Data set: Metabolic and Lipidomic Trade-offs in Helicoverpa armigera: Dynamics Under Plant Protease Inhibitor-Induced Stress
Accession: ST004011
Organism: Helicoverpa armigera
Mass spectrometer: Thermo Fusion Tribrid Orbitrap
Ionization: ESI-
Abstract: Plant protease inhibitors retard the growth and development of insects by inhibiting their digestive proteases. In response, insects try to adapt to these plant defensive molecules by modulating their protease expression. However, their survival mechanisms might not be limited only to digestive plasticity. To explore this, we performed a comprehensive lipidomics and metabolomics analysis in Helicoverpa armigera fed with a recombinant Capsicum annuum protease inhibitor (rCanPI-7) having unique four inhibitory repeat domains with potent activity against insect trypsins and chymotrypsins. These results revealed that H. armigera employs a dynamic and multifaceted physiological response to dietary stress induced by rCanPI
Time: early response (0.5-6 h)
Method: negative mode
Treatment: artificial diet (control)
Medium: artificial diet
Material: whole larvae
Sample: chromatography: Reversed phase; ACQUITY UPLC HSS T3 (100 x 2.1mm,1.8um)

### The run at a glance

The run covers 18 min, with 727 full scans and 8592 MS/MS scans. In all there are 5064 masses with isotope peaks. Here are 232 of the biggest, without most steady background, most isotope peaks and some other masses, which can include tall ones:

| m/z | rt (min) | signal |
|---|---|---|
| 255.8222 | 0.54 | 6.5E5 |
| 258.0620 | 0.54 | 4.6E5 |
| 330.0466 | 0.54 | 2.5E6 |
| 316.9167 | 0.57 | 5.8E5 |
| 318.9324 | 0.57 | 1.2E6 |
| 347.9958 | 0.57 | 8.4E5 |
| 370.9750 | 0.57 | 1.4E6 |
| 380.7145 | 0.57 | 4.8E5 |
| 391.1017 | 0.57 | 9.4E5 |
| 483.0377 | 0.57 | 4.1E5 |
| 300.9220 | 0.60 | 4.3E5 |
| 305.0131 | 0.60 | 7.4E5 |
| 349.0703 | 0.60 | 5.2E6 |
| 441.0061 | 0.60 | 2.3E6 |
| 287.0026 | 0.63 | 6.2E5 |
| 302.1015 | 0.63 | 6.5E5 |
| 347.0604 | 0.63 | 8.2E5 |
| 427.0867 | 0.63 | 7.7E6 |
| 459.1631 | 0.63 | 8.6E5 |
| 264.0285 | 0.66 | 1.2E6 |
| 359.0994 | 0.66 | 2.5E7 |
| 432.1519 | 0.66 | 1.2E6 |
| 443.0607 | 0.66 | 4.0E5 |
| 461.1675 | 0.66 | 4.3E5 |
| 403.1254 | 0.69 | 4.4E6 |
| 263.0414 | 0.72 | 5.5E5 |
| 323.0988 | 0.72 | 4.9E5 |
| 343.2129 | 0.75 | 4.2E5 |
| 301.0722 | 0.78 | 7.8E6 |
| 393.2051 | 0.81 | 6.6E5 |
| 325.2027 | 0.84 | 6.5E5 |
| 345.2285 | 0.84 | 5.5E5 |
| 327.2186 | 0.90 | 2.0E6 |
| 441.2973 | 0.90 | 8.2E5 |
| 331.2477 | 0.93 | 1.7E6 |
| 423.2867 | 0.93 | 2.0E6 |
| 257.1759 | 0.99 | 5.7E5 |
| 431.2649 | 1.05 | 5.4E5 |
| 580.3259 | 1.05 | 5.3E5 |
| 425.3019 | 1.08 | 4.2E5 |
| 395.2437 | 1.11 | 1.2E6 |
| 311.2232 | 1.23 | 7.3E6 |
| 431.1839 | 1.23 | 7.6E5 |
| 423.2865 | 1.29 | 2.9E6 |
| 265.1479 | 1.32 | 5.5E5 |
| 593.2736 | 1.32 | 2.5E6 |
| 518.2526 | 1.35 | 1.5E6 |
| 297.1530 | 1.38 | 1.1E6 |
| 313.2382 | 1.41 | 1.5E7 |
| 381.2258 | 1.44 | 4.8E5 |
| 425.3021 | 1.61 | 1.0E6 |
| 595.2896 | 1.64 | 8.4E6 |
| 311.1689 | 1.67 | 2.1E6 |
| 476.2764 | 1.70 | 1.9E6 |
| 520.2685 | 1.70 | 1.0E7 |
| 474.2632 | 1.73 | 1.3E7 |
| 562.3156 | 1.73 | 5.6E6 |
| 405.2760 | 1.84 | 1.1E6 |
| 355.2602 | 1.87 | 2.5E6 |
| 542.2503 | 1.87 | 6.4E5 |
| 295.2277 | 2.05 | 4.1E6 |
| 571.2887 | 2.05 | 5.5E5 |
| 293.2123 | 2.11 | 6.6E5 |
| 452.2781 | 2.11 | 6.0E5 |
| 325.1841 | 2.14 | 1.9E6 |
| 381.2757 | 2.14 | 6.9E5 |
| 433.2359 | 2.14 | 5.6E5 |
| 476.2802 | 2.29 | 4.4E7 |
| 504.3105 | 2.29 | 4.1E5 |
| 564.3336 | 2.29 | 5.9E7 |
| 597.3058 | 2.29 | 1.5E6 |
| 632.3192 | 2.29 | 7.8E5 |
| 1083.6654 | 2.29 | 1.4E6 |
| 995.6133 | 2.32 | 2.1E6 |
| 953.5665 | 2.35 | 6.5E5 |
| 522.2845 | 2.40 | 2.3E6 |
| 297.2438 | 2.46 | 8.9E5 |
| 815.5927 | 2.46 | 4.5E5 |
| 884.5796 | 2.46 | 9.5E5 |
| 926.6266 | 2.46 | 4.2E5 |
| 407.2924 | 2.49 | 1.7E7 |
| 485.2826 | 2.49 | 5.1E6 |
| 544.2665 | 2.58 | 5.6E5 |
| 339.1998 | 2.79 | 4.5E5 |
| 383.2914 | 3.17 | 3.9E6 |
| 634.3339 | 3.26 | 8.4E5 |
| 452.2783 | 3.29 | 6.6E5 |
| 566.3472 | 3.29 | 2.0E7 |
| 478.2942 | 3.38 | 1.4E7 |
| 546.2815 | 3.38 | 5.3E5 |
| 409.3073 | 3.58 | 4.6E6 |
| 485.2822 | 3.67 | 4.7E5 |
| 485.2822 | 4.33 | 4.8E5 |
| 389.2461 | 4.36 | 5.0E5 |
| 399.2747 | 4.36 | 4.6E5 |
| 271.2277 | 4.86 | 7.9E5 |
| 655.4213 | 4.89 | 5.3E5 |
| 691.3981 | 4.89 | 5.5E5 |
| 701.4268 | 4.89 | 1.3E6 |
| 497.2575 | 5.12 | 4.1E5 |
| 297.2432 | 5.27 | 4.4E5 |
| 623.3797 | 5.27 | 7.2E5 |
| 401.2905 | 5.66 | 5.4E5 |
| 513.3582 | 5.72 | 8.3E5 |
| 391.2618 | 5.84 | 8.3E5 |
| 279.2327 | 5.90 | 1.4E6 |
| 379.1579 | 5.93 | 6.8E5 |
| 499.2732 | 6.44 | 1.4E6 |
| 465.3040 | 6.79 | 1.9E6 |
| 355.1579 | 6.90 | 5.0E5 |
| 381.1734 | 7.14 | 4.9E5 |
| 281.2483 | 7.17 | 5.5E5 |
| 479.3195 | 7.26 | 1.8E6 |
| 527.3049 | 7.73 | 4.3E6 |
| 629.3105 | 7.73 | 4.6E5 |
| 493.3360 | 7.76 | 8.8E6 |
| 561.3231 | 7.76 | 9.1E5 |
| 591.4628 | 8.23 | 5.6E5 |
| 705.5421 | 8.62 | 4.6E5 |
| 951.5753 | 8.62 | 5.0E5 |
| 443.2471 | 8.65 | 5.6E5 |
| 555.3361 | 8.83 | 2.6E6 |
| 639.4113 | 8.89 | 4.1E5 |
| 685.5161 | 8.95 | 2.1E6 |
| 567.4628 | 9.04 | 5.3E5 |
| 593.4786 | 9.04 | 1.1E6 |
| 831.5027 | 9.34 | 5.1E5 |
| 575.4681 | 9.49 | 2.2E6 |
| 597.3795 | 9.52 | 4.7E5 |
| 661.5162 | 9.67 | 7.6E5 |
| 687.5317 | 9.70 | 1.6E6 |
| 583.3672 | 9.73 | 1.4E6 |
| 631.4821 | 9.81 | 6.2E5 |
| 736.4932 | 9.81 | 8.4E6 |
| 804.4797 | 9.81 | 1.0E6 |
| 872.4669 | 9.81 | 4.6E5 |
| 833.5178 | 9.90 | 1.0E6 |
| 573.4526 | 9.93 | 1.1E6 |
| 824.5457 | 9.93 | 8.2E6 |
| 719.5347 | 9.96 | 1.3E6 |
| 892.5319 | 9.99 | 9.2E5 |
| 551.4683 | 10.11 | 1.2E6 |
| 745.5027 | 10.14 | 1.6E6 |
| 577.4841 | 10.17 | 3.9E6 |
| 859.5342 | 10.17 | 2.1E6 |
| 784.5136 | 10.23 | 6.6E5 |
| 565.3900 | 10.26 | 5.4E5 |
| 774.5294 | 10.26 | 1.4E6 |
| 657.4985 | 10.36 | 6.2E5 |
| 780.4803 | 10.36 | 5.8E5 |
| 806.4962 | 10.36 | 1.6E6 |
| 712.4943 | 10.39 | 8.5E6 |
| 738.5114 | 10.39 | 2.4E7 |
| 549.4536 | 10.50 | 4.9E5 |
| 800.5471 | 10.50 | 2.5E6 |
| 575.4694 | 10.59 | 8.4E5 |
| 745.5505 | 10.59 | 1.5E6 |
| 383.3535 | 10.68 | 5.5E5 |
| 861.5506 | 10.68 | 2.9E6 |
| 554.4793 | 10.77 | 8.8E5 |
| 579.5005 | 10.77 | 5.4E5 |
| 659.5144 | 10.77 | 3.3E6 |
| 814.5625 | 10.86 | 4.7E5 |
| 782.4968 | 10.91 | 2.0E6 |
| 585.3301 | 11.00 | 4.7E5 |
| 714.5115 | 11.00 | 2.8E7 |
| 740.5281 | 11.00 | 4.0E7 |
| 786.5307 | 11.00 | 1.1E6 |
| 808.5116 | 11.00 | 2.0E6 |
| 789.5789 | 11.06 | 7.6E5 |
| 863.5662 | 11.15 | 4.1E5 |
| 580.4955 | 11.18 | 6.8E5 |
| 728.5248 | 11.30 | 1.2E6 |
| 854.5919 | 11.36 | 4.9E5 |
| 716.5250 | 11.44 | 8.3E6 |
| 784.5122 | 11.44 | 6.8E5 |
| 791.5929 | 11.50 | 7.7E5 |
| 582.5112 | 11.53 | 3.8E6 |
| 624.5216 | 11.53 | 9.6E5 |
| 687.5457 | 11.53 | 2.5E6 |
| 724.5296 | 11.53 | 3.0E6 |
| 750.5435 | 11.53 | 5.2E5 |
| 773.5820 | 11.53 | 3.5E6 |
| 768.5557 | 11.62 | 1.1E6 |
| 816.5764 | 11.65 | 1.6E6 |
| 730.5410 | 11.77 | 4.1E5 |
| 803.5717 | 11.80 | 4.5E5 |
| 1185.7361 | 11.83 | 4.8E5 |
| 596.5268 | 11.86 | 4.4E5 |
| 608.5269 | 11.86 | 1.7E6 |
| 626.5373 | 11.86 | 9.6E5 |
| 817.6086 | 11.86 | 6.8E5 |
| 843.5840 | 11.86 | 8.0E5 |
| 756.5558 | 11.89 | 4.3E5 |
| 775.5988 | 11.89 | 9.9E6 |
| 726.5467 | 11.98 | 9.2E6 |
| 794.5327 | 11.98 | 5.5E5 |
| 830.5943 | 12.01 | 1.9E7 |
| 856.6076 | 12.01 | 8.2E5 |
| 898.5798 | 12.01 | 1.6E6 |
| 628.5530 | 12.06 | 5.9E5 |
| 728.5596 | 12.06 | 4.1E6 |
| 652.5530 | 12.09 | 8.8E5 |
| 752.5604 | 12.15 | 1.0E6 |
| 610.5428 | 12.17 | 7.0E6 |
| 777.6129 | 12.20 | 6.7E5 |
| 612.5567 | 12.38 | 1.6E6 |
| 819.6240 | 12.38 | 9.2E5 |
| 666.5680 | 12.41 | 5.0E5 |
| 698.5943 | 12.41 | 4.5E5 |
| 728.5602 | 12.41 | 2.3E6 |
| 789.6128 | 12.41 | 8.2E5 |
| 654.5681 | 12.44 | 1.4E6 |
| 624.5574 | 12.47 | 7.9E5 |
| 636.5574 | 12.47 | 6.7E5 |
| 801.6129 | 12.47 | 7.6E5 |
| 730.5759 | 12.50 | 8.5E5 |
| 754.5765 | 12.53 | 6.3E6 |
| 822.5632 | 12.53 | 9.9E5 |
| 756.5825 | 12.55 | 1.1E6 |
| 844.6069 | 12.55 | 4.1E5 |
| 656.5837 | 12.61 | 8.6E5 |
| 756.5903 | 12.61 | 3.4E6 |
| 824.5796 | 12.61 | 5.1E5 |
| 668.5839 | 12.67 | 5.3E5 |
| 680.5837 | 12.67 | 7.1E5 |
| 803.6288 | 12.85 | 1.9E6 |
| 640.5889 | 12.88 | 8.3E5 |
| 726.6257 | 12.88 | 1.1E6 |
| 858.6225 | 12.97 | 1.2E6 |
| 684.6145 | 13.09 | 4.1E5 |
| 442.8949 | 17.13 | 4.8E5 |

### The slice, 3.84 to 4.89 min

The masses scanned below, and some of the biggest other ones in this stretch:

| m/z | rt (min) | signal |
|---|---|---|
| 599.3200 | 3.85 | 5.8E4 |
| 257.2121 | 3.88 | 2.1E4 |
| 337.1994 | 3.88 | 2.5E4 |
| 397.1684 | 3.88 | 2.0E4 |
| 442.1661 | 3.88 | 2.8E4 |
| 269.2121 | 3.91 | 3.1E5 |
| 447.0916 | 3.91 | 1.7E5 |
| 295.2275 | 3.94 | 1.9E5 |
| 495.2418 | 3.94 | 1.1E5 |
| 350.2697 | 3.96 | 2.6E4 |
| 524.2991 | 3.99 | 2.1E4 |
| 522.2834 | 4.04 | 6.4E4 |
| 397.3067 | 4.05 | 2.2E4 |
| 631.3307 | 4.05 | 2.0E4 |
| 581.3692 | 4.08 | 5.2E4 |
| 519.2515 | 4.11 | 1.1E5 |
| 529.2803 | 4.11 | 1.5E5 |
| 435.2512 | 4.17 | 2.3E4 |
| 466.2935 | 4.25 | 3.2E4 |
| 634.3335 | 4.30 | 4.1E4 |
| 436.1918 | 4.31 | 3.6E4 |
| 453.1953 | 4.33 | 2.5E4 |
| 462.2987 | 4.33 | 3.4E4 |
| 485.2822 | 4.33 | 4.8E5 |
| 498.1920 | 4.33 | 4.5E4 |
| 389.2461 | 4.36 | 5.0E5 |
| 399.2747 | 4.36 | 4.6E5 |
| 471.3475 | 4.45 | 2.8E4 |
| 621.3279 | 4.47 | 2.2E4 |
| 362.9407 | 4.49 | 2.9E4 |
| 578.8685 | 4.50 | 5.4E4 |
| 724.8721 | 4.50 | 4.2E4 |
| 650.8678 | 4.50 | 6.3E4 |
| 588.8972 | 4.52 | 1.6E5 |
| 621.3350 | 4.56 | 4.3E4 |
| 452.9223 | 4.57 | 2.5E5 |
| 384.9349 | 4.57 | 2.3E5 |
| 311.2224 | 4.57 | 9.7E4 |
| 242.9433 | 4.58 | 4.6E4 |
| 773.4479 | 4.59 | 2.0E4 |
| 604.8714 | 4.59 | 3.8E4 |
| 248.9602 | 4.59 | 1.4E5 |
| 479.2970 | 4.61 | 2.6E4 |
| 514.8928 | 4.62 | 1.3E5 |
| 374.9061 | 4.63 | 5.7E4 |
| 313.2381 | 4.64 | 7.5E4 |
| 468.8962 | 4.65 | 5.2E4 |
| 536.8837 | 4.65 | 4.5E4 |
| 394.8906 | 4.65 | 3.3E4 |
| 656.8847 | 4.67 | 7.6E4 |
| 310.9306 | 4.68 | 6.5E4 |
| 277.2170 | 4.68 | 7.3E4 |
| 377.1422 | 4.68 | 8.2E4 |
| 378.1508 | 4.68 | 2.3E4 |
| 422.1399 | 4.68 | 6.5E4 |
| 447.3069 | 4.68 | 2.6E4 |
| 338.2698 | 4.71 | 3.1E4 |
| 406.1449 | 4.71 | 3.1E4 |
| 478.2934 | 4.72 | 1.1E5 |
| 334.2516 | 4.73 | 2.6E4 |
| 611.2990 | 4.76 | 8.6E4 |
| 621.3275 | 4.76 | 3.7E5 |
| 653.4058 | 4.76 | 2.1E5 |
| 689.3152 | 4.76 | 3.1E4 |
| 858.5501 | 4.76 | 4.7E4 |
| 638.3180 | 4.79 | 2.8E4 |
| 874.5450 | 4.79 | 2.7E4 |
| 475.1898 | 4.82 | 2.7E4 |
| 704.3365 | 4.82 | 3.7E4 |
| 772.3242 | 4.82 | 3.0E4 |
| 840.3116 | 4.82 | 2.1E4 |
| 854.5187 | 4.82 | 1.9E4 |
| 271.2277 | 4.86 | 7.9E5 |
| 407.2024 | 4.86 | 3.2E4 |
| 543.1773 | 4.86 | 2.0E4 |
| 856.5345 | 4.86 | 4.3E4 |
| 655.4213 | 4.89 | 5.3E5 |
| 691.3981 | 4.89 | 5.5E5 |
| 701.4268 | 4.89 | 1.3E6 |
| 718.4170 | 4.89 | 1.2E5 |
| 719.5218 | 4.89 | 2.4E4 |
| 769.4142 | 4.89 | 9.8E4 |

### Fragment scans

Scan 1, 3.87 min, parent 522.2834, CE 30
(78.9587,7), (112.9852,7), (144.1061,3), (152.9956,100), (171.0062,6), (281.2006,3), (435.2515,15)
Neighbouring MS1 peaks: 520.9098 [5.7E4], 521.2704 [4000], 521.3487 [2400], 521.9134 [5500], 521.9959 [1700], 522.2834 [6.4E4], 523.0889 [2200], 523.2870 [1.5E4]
The ion is C24H45NO9P-. Estimated probability 1.00.
Annotated peaks: 435.2515 C21H40O7P- (C3H5NO2 lost); 171.0062 C3H8O6P-; 152.9956 C3H6O5P-; 78.9587 O3P-

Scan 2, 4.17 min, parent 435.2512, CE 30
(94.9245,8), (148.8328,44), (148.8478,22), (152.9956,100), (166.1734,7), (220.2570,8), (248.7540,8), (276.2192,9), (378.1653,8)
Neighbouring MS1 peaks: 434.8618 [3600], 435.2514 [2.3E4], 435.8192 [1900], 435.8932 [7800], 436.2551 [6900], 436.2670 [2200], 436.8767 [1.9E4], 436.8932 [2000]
Ion C21H40O7P-, likely [M-H]- of C21H41O7P; structure open.

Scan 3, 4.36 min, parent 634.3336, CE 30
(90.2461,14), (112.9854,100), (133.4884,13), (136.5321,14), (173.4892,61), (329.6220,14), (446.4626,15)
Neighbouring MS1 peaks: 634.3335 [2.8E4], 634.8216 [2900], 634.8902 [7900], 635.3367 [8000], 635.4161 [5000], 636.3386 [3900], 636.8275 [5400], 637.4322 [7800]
Ion formula probably C28H54NNaO11P-. Another ion of the same compound would help confirm this. Some main peaks are unassigned, so the spectrum may be mixed.

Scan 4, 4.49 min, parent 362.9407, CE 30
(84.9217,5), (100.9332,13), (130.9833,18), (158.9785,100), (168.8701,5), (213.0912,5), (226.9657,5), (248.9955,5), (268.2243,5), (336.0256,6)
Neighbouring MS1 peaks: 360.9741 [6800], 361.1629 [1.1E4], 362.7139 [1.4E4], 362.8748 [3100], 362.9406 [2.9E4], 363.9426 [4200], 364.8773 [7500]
Likely inorganic or metal-containing ion. A better scan would help confirm this. Estimated probability 0.78.

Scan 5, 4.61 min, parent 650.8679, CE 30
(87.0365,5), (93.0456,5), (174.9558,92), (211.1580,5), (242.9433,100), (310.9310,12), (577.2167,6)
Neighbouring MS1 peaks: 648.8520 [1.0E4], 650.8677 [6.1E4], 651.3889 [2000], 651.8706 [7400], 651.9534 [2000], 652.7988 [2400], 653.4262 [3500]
Likely inorganic or metal-containing ion. A better scan would help confirm this. Estimated probability 0.78.

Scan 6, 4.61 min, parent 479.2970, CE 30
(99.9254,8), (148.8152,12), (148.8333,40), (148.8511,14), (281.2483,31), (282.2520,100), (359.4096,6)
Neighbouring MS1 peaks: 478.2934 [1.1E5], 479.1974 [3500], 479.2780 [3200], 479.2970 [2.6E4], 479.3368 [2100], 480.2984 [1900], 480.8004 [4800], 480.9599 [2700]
The ion is C23H45NO7P-. What was isolated is the M+1 isotope of that ion.

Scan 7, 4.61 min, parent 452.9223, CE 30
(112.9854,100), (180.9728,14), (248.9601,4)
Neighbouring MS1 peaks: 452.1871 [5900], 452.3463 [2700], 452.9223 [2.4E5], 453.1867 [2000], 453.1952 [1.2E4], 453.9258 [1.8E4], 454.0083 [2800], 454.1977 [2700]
Likely inorganic or metal-containing ion. Estimated probability 0.80.

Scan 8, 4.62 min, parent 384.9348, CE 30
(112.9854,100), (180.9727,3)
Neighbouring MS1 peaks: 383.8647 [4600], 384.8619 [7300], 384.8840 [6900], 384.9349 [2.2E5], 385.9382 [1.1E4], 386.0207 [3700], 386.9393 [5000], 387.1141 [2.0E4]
Likely salt cluster ion: C6O6F9Na2-. Estimated probability 0.96.

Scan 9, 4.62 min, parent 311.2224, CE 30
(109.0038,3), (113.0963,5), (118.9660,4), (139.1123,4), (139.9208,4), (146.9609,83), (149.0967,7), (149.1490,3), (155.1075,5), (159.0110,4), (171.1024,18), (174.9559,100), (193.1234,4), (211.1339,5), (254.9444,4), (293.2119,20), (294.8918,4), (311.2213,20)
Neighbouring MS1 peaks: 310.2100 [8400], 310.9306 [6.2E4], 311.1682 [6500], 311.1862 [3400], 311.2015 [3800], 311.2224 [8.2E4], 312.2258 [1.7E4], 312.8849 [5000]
Ion formula probably C18H31O4-. Some main peaks are unassigned, so the spectrum may be mixed.

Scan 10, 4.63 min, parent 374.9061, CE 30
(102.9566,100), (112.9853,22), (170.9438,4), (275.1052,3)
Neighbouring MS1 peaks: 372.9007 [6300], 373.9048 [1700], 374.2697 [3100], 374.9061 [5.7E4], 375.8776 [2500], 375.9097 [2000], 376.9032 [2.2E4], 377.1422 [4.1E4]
Likely salt cluster ion: C5H5O10ClNa5-. Estimated probability 0.97.

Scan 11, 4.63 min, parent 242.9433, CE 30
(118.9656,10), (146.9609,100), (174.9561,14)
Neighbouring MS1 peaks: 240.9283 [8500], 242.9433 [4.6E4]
Likely inorganic or metal-containing ion. A better scan would help confirm this. Estimated probability 0.78.

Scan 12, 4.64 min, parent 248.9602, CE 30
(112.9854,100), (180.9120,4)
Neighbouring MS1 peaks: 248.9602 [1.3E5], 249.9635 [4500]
Likely inorganic or metal-containing ion. Estimated probability 0.65.

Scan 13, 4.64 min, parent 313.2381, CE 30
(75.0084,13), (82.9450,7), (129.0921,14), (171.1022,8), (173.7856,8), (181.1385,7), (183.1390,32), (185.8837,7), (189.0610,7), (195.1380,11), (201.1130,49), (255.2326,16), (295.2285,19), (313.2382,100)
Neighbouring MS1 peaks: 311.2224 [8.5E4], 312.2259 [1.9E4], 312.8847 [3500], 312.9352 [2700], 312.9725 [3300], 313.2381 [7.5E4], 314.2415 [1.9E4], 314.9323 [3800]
Probably FA 18:1;O2, C18H34O4, as [M-H]-. Estimated probability 0.76.
Annotated peaks: 313.2382 precursor; 295.2285 C18H31O3- (H2O lost); 255.2326 C16H31O2- (C2H2O2 lost); 201.1130 C10H17O4-; 195.1380 C12H19O2-; 183.1390 C11H19O2-; 171.1022 C9H15O3-; 129.0921 C7H13O2-; 75.0084 C2H3O3-

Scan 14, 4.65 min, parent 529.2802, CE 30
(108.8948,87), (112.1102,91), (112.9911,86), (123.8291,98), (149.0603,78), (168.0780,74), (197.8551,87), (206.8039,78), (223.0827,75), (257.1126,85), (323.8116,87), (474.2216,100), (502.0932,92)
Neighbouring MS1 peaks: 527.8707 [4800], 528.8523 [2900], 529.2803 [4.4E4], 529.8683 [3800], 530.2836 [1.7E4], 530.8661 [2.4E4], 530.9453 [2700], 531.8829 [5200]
Ion formula probably C30H41O8-. A better scan would help confirm this. Some main peaks are unassigned, so the spectrum may be mixed.

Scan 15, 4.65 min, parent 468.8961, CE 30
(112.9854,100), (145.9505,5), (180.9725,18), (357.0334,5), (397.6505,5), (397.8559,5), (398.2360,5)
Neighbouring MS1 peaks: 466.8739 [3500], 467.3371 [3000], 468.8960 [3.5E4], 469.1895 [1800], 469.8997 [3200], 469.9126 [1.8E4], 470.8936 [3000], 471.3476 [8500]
Likely inorganic or metal-containing ion. Estimated probability 0.65.

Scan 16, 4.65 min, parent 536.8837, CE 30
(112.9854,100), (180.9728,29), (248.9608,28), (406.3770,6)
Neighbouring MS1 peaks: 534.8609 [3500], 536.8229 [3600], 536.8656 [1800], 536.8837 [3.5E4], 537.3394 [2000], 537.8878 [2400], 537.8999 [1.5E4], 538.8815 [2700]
Likely inorganic or metal-containing ion. Estimated probability 0.80.

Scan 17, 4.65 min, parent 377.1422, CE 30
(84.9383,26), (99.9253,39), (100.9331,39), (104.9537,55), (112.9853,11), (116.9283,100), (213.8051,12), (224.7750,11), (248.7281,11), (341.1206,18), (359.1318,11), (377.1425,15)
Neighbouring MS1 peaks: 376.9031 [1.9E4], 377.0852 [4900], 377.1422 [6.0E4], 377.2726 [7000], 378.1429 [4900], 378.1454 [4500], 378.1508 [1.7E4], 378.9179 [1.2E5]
Losses from the precursor: H2O to 359.1318, 2 H2O to 341.1206.

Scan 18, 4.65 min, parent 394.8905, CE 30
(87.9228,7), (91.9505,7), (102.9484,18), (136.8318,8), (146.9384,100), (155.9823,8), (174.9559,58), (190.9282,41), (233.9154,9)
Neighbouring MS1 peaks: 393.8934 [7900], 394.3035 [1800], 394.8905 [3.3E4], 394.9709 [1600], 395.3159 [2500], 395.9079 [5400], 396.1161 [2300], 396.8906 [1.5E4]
Likely inorganic or metal-containing ion. Estimated probability 0.80.

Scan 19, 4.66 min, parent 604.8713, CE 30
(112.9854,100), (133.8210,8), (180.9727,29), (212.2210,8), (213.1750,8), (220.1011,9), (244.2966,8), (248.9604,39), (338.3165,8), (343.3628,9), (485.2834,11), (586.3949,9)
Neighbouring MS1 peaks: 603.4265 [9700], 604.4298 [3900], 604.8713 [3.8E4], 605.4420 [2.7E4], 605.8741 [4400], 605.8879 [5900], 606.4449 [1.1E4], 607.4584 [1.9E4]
Likely inorganic or metal-containing ion. Estimated probability 0.80.

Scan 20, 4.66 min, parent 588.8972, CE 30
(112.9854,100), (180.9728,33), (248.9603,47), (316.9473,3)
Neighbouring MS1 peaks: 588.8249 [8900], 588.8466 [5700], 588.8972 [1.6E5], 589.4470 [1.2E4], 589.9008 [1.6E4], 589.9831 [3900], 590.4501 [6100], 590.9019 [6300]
Likely inorganic or metal-containing ion. Estimated probability 0.80.

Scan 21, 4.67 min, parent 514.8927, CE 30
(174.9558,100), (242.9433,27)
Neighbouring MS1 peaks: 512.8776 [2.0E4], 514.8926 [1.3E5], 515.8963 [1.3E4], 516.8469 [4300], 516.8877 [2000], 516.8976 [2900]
Likely inorganic or metal-containing ion. A better scan would help confirm this. Estimated probability 0.78.

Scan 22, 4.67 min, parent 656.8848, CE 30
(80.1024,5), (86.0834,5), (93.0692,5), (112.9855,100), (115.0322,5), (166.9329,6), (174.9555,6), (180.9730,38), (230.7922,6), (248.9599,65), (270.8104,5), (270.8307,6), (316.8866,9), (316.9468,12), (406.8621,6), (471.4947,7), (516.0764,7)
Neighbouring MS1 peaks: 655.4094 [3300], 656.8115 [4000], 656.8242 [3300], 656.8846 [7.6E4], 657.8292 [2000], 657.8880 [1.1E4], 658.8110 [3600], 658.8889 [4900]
Likely inorganic or metal-containing ion. Estimated probability 0.80.

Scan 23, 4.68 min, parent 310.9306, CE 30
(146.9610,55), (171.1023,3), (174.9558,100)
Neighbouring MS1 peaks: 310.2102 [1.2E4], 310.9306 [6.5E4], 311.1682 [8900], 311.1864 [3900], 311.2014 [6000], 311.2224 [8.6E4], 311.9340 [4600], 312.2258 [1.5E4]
Likely inorganic or metal-containing ion. Estimated probability 0.65. The spectrum may be mixed.

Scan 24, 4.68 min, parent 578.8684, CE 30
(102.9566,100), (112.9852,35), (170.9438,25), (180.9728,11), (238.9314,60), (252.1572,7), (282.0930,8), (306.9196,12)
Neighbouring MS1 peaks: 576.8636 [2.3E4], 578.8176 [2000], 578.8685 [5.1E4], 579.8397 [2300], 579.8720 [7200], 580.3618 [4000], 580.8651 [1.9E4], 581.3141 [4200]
Likely inorganic or metal-containing ion. Estimated probability 0.80.

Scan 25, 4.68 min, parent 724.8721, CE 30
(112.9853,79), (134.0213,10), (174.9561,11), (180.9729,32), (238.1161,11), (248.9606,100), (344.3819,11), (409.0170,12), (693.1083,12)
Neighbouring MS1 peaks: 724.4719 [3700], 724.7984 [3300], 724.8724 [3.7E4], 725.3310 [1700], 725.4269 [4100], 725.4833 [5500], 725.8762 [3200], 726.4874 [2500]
Likely salt cluster ion: C11H7O18F6Na8-. Estimated probability 0.87.

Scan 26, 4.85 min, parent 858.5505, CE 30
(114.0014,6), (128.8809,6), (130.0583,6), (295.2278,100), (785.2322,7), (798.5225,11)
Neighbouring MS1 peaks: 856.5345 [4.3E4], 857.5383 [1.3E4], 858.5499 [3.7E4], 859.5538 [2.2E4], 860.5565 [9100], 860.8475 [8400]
Probably PC 36:4;O2, C44H80NO10P, as [M+HCOO]-. A better scan would help confirm this. Estimated probability 0.73.
Annotated peaks: 295.2278 C18H31O3-

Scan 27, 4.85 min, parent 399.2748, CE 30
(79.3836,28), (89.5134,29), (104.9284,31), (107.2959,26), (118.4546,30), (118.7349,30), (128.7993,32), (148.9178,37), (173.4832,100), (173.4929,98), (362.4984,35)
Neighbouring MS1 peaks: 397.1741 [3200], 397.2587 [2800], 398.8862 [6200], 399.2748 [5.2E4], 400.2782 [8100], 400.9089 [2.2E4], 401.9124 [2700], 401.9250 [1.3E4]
Ion formula probably C22H39O6-. A better scan would help confirm this. Some main peaks are unassigned, so the spectrum may be mixed.

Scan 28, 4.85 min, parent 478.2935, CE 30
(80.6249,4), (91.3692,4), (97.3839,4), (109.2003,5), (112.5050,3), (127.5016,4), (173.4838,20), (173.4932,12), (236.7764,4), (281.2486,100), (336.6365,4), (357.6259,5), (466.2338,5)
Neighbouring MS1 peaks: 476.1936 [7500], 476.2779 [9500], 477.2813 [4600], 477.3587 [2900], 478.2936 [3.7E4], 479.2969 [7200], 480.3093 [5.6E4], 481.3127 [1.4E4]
Probably LPE 18:1, C23H46NO7P, as [M-H]-. Estimated probability 0.81.
Annotated peaks: 281.2486 C18H33O2-

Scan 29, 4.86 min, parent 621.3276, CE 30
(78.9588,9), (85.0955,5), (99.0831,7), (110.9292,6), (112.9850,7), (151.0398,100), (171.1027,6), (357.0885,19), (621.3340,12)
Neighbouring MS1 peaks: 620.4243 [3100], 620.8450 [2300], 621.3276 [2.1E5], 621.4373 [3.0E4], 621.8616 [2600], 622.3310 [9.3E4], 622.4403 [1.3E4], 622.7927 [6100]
Ion formula probably C33H49O11-. A better scan would help confirm this. Estimated probability 0.75.
Annotated peaks: 621.3340 precursor; 171.1027 C9H15O3-; 151.0398 C8H7O3-

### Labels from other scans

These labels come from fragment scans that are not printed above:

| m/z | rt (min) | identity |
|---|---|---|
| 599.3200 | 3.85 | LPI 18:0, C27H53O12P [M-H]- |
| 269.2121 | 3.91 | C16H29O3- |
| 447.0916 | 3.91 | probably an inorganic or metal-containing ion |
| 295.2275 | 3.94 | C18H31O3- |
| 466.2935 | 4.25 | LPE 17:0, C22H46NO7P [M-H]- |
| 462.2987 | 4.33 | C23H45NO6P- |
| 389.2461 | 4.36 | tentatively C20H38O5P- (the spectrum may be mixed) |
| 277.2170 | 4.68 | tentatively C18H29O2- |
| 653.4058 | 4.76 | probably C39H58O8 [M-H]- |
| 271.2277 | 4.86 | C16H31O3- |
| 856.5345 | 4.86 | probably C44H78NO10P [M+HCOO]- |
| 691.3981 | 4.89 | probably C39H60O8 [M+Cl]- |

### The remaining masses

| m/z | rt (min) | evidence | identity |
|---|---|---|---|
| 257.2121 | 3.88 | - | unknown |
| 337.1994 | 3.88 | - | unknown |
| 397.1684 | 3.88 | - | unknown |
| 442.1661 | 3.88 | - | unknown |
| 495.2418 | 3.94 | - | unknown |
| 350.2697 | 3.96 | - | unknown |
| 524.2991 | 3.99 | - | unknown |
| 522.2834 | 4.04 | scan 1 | C24H45NO9P- |
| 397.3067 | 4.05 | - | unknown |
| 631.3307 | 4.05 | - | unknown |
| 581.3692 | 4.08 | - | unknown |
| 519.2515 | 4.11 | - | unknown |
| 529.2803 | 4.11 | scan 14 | tentatively C30H41O8- (the spectrum may be mixed) |
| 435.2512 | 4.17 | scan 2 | probably C21H41O7P [M-H]- |
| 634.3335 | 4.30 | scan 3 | tentatively C28H54NNaO11P- (the spectrum may be mixed) |
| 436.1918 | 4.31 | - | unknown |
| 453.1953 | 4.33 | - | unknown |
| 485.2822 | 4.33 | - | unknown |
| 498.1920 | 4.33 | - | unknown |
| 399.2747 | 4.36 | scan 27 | tentatively C22H39O6- (the spectrum may be mixed) |
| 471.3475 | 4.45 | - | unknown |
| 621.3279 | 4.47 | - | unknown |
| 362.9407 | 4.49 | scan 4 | probably an inorganic or metal-containing ion |
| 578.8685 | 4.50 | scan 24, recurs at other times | probably an inorganic or metal-containing ion (perhaps background, or a peak's tail) |
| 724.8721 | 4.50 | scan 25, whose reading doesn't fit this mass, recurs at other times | unknown (perhaps background, or a peak's tail) |
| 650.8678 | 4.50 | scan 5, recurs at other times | probably an inorganic or metal-containing ion (perhaps background, or a peak's tail) |
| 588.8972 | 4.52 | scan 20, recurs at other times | probably an inorganic or metal-containing ion (perhaps background, or a peak's tail) |
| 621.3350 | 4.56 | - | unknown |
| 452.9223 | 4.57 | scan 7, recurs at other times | probably an inorganic or metal-containing ion (perhaps background, or a peak's tail) |
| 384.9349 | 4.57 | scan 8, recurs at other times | probably a salt cluster ion (perhaps background, or a peak's tail) |
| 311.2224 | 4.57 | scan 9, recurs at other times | tentatively C18H31O4- (the spectrum may be mixed) (perhaps background, or a peak's tail) |
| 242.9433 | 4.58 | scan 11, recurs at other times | probably an inorganic or metal-containing ion (perhaps background, or a peak's tail) |
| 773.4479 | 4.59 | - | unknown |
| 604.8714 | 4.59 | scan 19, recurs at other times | probably an inorganic or metal-containing ion (perhaps background, or a peak's tail) |
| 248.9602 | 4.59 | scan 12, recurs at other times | probably an inorganic or metal-containing ion (perhaps background, or a peak's tail) |
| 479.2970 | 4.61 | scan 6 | perhaps an isotope peak of C23H45NO7P- |
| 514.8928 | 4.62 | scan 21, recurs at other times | probably an inorganic or metal-containing ion (perhaps background, or a peak's tail) |
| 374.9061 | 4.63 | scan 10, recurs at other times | probably a salt cluster ion (perhaps background, or a peak's tail) |
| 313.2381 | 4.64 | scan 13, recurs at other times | likely FA 18:1;O2, C18H34O4 [M-H]- (perhaps background, or a peak's tail) |
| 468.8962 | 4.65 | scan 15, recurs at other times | probably an inorganic or metal-containing ion (perhaps background, or a peak's tail) |
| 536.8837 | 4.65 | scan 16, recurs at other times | probably an inorganic or metal-containing ion (perhaps background, or a peak's tail) |
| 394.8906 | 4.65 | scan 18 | probably an inorganic or metal-containing ion |
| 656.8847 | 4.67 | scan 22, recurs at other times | probably an inorganic or metal-containing ion (perhaps background, or a peak's tail) |
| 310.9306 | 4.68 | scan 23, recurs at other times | probably an inorganic or metal-containing ion (perhaps background, or a peak's tail) |
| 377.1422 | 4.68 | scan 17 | unknown |
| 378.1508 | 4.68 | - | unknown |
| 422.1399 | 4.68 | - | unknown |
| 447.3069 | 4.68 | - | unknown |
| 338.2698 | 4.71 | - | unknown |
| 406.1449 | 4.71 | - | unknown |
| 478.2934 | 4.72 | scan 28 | likely LPE 18:1, C23H46NO7P [M-H]- |
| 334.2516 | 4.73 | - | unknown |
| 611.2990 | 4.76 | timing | probably [M+Cl]- of the molecule that gives 621.3275 (tentatively C32H48O9) |
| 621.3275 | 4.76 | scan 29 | tentatively C33H49O11-, which with 611.2990, 638.3180 and 689.3152 fits [M+HCOO]- of C32H48O9 |
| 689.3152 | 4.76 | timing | probably [M+HCOO+HCOONa]- of the molecule that gives 621.3275 (tentatively C32H48O9) |
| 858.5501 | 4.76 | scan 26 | likely PC 36:4;O2, C44H80NO10P [M+HCOO]- |
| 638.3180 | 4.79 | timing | probably [M+NO3]- of the molecule that gives 621.3275 (tentatively C32H48O9) |
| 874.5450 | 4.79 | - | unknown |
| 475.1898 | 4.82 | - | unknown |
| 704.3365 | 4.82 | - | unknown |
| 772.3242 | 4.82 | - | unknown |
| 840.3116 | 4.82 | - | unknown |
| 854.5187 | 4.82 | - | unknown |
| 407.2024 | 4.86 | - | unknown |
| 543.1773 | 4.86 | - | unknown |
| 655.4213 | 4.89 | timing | probably [M-H]- of the molecule that gives 691.3981 (C39H60O8) |
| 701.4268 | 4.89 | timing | probably [M+HCOO]- of the molecule that gives 691.3981 (C39H60O8) |
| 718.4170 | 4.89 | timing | probably [M+NO3]- of the molecule that gives 691.3981 (C39H60O8) |
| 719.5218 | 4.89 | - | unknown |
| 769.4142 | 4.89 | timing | probably [M+CF3COO]- of the molecule that gives 691.3981 (C39H60O8) |

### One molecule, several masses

- At 4.76 min, 4 masses probably come from one molecule, C32H48O9: 621.3275 [M+HCOO]-, 611.2990 [M+Cl]-, 638.3180 [M+NO3]- and 689.3152 [M+HCOO+HCOONa]-.
- At 4.89 min, 5 masses probably come from one molecule, C39H60O8: 691.3981 [M+Cl]-, 655.4213 [M-H]-, 701.4268 [M+HCOO]-, 718.4170 [M+NO3]- and 769.4142 [M+CF3COO]-.